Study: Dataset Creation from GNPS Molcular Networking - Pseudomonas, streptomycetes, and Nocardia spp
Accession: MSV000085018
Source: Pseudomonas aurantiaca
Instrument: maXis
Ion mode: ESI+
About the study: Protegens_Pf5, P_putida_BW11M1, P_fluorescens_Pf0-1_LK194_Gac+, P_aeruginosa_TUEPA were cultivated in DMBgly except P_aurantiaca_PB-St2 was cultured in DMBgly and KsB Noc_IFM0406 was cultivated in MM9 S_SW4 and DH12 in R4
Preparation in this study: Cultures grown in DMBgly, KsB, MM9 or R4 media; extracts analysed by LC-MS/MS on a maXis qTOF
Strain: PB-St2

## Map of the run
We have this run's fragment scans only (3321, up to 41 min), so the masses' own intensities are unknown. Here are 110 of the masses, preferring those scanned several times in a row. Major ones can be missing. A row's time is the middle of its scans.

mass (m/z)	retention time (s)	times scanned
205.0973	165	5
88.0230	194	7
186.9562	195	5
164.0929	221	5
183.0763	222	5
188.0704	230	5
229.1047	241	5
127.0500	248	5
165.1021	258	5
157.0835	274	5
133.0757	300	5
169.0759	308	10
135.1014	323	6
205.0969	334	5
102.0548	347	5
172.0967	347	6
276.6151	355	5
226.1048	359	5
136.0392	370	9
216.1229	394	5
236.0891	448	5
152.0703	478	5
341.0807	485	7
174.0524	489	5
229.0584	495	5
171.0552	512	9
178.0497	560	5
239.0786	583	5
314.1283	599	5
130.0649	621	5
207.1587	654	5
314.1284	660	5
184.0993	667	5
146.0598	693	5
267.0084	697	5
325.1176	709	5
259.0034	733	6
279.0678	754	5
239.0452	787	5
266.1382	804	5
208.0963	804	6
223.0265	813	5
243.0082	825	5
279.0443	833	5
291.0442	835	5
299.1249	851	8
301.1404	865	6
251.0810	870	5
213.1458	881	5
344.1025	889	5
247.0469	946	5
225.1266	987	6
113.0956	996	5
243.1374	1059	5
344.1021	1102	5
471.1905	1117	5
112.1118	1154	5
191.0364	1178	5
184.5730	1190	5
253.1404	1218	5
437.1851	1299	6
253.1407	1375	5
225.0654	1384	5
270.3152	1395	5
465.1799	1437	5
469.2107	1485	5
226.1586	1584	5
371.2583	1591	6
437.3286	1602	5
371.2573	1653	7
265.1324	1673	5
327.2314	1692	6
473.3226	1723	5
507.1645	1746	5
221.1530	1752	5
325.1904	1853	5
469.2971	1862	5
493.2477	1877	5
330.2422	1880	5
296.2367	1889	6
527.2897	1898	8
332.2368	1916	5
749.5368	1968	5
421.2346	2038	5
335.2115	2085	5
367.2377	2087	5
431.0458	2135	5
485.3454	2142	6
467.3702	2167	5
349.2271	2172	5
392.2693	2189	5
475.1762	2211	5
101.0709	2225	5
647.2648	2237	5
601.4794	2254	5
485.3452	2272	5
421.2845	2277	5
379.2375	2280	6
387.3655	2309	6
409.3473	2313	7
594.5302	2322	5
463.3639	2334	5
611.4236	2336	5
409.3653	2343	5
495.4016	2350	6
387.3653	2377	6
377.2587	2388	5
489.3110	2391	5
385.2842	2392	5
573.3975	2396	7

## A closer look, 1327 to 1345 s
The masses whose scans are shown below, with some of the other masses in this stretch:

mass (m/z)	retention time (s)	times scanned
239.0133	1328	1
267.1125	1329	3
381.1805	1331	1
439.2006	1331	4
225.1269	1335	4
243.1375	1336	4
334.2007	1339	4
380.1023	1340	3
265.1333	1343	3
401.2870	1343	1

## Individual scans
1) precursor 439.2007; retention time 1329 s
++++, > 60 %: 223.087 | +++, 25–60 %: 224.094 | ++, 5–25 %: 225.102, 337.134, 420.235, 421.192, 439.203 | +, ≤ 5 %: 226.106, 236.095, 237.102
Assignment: Ion formula probably C28H27N2O3+.
Peak assignments:
439.203 C28H27N2O3+ precursor
421.192 C28H25N2O2+ (H2O lost)
337.134 C23H17N2O+
225.102 C14H13N2O+
224.094 C14H12N2O+•
223.087 C14H11N2O+

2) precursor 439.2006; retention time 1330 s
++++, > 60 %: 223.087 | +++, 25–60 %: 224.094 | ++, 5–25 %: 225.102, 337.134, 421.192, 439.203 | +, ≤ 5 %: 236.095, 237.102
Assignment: Ion formula probably C28H27N2O3+.
Peak assignments:
439.203 C28H27N2O3+ precursor
421.192 C28H25N2O2+ (H2O lost)
337.134 C23H17N2O+
225.102 C14H13N2O+
224.094 C14H12N2O+•
223.087 C14H11N2O+

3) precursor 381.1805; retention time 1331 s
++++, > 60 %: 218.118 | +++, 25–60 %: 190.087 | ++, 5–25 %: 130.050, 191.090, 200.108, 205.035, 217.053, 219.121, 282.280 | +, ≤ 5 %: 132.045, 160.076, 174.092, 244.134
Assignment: Ion C22H25N2O4+, likely [M+H]+ of C22H24N2O4; structure open.
Peak assignments:
218.118 C13H16NO2+
200.108 C13H14NO+
190.087 C11H12NO2+
174.092 C11H12NO+
160.076 C10H10NO+
130.050 C5H8NO3+

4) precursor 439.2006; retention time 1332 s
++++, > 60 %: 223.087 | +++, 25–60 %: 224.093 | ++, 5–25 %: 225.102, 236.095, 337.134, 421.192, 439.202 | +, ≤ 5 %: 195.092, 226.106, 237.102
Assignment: Ion formula probably C28H27N2O3+.
Peak assignments:
439.202 C28H27N2O3+ precursor
421.192 C28H25N2O2+ (H2O lost)
337.134 C23H17N2O+
237.102 C15H13N2O+
225.102 C14H13N2O+
224.093 C14H12N2O+•
223.087 C14H11N2O+

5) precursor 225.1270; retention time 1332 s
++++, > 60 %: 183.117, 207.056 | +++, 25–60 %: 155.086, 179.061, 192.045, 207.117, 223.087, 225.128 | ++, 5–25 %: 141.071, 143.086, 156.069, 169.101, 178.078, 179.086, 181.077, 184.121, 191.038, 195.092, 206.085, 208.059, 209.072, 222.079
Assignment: Ion formula probably C16H17O+. Some main peaks are unassigned, so the spectrum may be mixed.

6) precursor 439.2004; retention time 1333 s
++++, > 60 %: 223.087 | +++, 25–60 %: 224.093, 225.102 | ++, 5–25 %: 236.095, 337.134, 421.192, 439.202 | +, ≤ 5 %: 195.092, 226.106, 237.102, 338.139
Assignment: Ion formula probably C28H27N2O3+.
Peak assignments:
439.202 C28H27N2O3+ precursor
421.192 C28H25N2O2+ (H2O lost)
337.134 C23H17N2O+
237.102 C15H13N2O+
225.102 C14H13N2O+
224.093 C14H12N2O+•
223.087 C14H11N2O+

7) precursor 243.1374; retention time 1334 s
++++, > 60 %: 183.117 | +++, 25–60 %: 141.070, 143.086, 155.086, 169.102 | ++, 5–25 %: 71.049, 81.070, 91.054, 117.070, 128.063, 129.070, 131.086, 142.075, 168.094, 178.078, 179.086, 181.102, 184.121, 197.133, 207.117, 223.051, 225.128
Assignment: Composition C16H19O2+; not identified further.
Chance of each structure:
6-[2-[(E)-3-hydroxybut-1-enyl]phenyl]hex-5-enoic acid, CC(O)C=Cc1ccccc1C=CCCCC(=O)O as [M+H-H2O]+, p=0.21
O=C1CCC2(O1)C1CCC2Cc2ccccc2C1 as [M+H]+, p=0.04
O=C(O)CCC1(O)C2CCC1Cc1ccccc1C2 as [M+H-H2O]+, p=0.03
something else, p=0.72
Peak assignments:
225.128 C16H17O+ (H2O lost)
207.117 C16H15+ (2 H2O lost)
197.133 C15H17+ (CH2O2 lost)
183.117 C14H15+ (C2H4O2 lost)
181.102 C14H13+ (C2H6O2 lost)
179.086 C14H11+
169.102 C13H13+ (C3H6O2 lost)
155.086 C12H11+ (C4H8O2 lost)
143.086 C11H11+
141.070 C11H9+
131.086 C10H11+
129.070 C10H9+
117.070 C9H9+
91.054 C7H7+
81.070 C6H9+
71.049 C4H7O+

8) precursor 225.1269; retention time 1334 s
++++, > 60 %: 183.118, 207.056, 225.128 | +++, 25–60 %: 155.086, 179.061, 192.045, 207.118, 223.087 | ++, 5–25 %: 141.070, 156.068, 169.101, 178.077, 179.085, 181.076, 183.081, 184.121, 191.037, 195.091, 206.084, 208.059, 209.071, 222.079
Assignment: Ion formula probably C16H17O+.

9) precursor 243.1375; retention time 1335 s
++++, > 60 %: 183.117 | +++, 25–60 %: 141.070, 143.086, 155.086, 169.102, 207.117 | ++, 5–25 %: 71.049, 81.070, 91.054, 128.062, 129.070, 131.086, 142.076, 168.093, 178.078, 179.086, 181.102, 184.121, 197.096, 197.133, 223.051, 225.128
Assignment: Composition C16H19O2+; not identified further.
Chance of each structure:
6-[2-[(E)-3-hydroxybut-1-enyl]phenyl]hex-5-enoic acid, CC(O)C=Cc1ccccc1C=CCCCC(=O)O as [M+H-H2O]+, p=0.21
O=C1CCC2(O1)C1CCC2Cc2ccccc2C1 as [M+H]+, p=0.04
O=C(O)CCC1(O)C2CCC1Cc1ccccc1C2 as [M+H-H2O]+, p=0.03
something else, p=0.72
Peak assignments:
225.128 C16H17O+ (H2O lost)
207.117 C16H15+ (2 H2O lost)
197.133 C15H17+ (CH2O2 lost)
197.096 C14H13O+ (C2H6O lost)
183.117 C14H15+ (C2H4O2 lost)
181.102 C14H13+ (C2H6O2 lost)
179.086 C14H11+
169.102 C13H13+ (C3H6O2 lost)
155.086 C12H11+ (C4H8O2 lost)
143.086 C11H11+
141.070 C11H9+
131.086 C10H11+
129.070 C10H9+
91.054 C7H7+
81.070 C6H9+
71.049 C4H7O+

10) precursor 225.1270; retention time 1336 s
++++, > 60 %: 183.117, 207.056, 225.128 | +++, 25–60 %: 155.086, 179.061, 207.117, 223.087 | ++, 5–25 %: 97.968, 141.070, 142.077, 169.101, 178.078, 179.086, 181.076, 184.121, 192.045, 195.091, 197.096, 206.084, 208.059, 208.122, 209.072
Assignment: Ion formula probably C16H17O+.
Peak assignments:
207.117 C16H15+ (H2O lost)
197.096 C14H13O+ (C2H4 lost)
183.117 C14H15+ (C2H2O lost)
179.086 C14H11+ (C2H6O lost)
178.078 C14H10+•
169.101 C13H13+ (C3H4O lost)
155.086 C12H11+ (C4H6O lost)
142.077 C11H10+•
141.070 C11H9+ (C5H8O lost)

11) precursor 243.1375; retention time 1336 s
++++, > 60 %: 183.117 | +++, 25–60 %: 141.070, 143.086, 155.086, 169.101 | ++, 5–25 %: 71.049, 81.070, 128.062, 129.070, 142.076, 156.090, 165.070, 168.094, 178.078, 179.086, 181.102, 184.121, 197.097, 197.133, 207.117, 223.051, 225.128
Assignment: Composition C16H19O2+; not identified further.
Chance of each structure:
6-[2-[(E)-3-hydroxybut-1-enyl]phenyl]hex-5-enoic acid, CC(O)C=Cc1ccccc1C=CCCCC(=O)O as [M+H-H2O]+, p=0.21
O=C1CCC2(O1)C1CCC2Cc2ccccc2C1 as [M+H]+, p=0.04
O=C(O)CCC1(O)C2CCC1Cc1ccccc1C2 as [M+H-H2O]+, p=0.03
something else, p=0.72
Peak assignments:
225.128 C16H17O+ (H2O lost)
207.117 C16H15+ (2 H2O lost)
197.133 C15H17+ (CH2O2 lost)
197.097 C14H13O+ (C2H6O lost)
183.117 C14H15+ (C2H4O2 lost)
181.102 C14H13+ (C2H6O2 lost)
179.086 C14H11+
169.101 C13H13+ (C3H6O2 lost)
168.094 C13H12+•
165.070 C13H9+
155.086 C12H11+ (C4H8O2 lost)
143.086 C11H11+
141.070 C11H9+
129.070 C10H9+
81.070 C6H9+
71.049 C4H7O+

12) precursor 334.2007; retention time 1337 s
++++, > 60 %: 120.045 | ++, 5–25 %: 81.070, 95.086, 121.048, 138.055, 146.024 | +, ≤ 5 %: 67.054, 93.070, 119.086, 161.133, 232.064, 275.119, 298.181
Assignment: Ion C19H28NO4+, likely [M+H]+ of C19H27NO4; structure open.
Peak assignments:
138.055 C7H8NO2+
120.045 C7H6NO+
119.086 C9H11+
95.086 C7H11+
81.070 C6H9+
67.054 C5H7+

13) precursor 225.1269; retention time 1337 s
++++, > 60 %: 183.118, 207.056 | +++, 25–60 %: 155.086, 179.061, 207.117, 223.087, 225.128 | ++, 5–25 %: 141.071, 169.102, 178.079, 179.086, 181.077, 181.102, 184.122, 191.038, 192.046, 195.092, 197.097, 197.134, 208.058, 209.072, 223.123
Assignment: Ion formula probably C16H17O+.
Peak assignments:
225.128 C16H17O+ precursor
207.117 C16H15+ (H2O lost)
197.134 C15H17+ (CO lost)
197.097 C14H13O+ (C2H4 lost)
183.118 C14H15+ (C2H2O lost)
181.102 C14H13+ (C2H4O lost)
179.086 C14H11+ (C2H6O lost)
178.079 C14H10+•
169.102 C13H13+ (C3H4O lost)
155.086 C12H11+ (C4H6O lost)
141.071 C11H9+ (C5H8O lost)

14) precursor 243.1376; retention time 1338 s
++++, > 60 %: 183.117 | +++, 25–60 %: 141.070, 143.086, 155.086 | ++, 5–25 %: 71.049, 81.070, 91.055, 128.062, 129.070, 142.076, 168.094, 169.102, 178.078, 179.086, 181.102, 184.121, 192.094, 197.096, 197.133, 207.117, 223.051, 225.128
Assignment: Composition C16H19O2+; not identified further.
Chance of each structure:
6-[2-[(E)-3-hydroxybut-1-enyl]phenyl]hex-5-enoic acid, CC(O)C=Cc1ccccc1C=CCCCC(=O)O as [M+H-H2O]+, p=0.21
O=C1CCC2(O1)C1CCC2Cc2ccccc2C1 as [M+H]+, p=0.04
O=C(O)CCC1(O)C2CCC1Cc1ccccc1C2 as [M+H-H2O]+, p=0.03
something else, p=0.72
Peak assignments:
225.128 C16H17O+ (H2O lost)
207.117 C16H15+ (2 H2O lost)
197.133 C15H17+ (CH2O2 lost)
197.096 C14H13O+ (C2H6O lost)
183.117 C14H15+ (C2H4O2 lost)
181.102 C14H13+ (C2H6O2 lost)
179.086 C14H11+
169.102 C13H13+ (C3H6O2 lost)
168.094 C13H12+•
155.086 C12H11+ (C4H8O2 lost)
143.086 C11H11+
141.070 C11H9+
129.070 C10H9+
91.055 C7H7+
81.070 C6H9+
71.049 C4H7O+

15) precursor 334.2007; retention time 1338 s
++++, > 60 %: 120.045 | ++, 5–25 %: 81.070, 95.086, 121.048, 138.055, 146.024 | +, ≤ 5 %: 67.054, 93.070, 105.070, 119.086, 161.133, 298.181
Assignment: Ion C19H28NO4+, likely [M+H]+ of C19H27NO4; structure open.
Peak assignments:
138.055 C7H8NO2+
120.045 C7H6NO+
119.086 C9H11+
95.086 C7H11+
81.070 C6H9+
67.054 C5H7+

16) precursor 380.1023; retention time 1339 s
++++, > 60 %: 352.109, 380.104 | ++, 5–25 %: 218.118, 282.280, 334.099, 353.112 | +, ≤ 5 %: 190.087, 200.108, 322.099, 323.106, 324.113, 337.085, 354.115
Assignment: Neutral losses: CO to 352.109.

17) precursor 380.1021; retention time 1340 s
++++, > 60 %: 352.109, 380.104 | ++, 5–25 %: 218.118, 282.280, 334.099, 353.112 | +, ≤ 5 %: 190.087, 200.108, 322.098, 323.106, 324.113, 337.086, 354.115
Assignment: Neutral losses: CO to 352.109, CH2O2 to 334.099.

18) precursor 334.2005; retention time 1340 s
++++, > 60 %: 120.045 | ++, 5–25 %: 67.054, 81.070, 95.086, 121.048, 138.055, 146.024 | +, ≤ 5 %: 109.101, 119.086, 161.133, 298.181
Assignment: Ion C19H28NO4+, likely [M+H]+ of C19H27NO4; structure open.
Peak assignments:
161.133 C12H17+
138.055 C7H8NO2+
120.045 C7H6NO+
119.086 C9H11+
95.086 C7H11+
81.070 C6H9+
67.054 C5H7+

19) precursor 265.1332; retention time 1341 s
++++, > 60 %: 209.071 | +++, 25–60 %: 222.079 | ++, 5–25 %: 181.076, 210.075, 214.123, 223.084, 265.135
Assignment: Ion C17H17N2O+, likely [M+H]+ of C17H16N2O; structure open.
Chance of each structure for C17H16N2O [M+H]+:
4-(3-methylbut-2-enyl)phenazin-1-ol, CC(C)=CCc1ccc(O)c2nc3ccccc3nc12, p=0.20
CC1(C)CCc2c(c3ccccc3c3nccnc23)O1, p=0.03
something else, p=0.77
Peak assignments:
265.135 C17H17N2O+ precursor
222.079 C14H10N2O+•
209.071 C13H9N2O+ (C4H8 lost)
181.076 C12H9N2+ (C5H8O lost)

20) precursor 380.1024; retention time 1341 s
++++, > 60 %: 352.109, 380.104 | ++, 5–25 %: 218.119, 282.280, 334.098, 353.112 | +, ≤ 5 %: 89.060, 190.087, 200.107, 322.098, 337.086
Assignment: Neutral losses: CO to 352.109.

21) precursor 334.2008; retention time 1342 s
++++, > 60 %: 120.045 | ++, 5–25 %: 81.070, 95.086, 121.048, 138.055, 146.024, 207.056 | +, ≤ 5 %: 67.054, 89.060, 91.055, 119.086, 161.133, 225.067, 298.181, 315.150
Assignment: Ion C19H28NO4+, likely [M+H]+ of C19H27NO4; structure open.
Peak assignments:
138.055 C7H8NO2+
120.045 C7H6NO+
119.086 C9H11+
95.086 C7H11+
81.070 C6H9+
67.054 C5H7+

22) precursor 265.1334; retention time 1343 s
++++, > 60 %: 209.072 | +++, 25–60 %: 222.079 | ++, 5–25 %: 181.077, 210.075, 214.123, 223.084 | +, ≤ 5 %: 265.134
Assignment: Ion C17H17N2O+, likely [M+H]+ of C17H16N2O; structure open.
Chance of each structure for C17H16N2O [M+H]+:
4-(3-methylbut-2-enyl)phenazin-1-ol, CC(C)=CCc1ccc(O)c2nc3ccccc3nc12, p=0.20
CC1(C)CCc2c(c3ccccc3c3nccnc23)O1, p=0.03
something else, p=0.77
Peak assignments:
265.134 C17H17N2O+ precursor
222.079 C14H10N2O+•
209.072 C13H9N2O+ (C4H8 lost)
181.077 C12H9N2+ (C5H8O lost)

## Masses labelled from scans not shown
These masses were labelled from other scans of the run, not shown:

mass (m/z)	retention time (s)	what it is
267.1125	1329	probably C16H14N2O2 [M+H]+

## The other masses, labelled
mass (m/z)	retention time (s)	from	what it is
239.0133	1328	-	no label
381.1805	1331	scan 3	probably C22H24N2O4 [M+H]+
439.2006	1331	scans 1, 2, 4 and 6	tentatively C28H27N2O3+
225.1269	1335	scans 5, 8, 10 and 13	tentatively C16H17O+ (the spectrum may be mixed)
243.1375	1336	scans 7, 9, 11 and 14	C16H19O2+
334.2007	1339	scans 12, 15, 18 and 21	probably C19H27NO4 [M+H]+
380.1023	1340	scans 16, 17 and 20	no label
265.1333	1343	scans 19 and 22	probably C17H16N2O [M+H]+
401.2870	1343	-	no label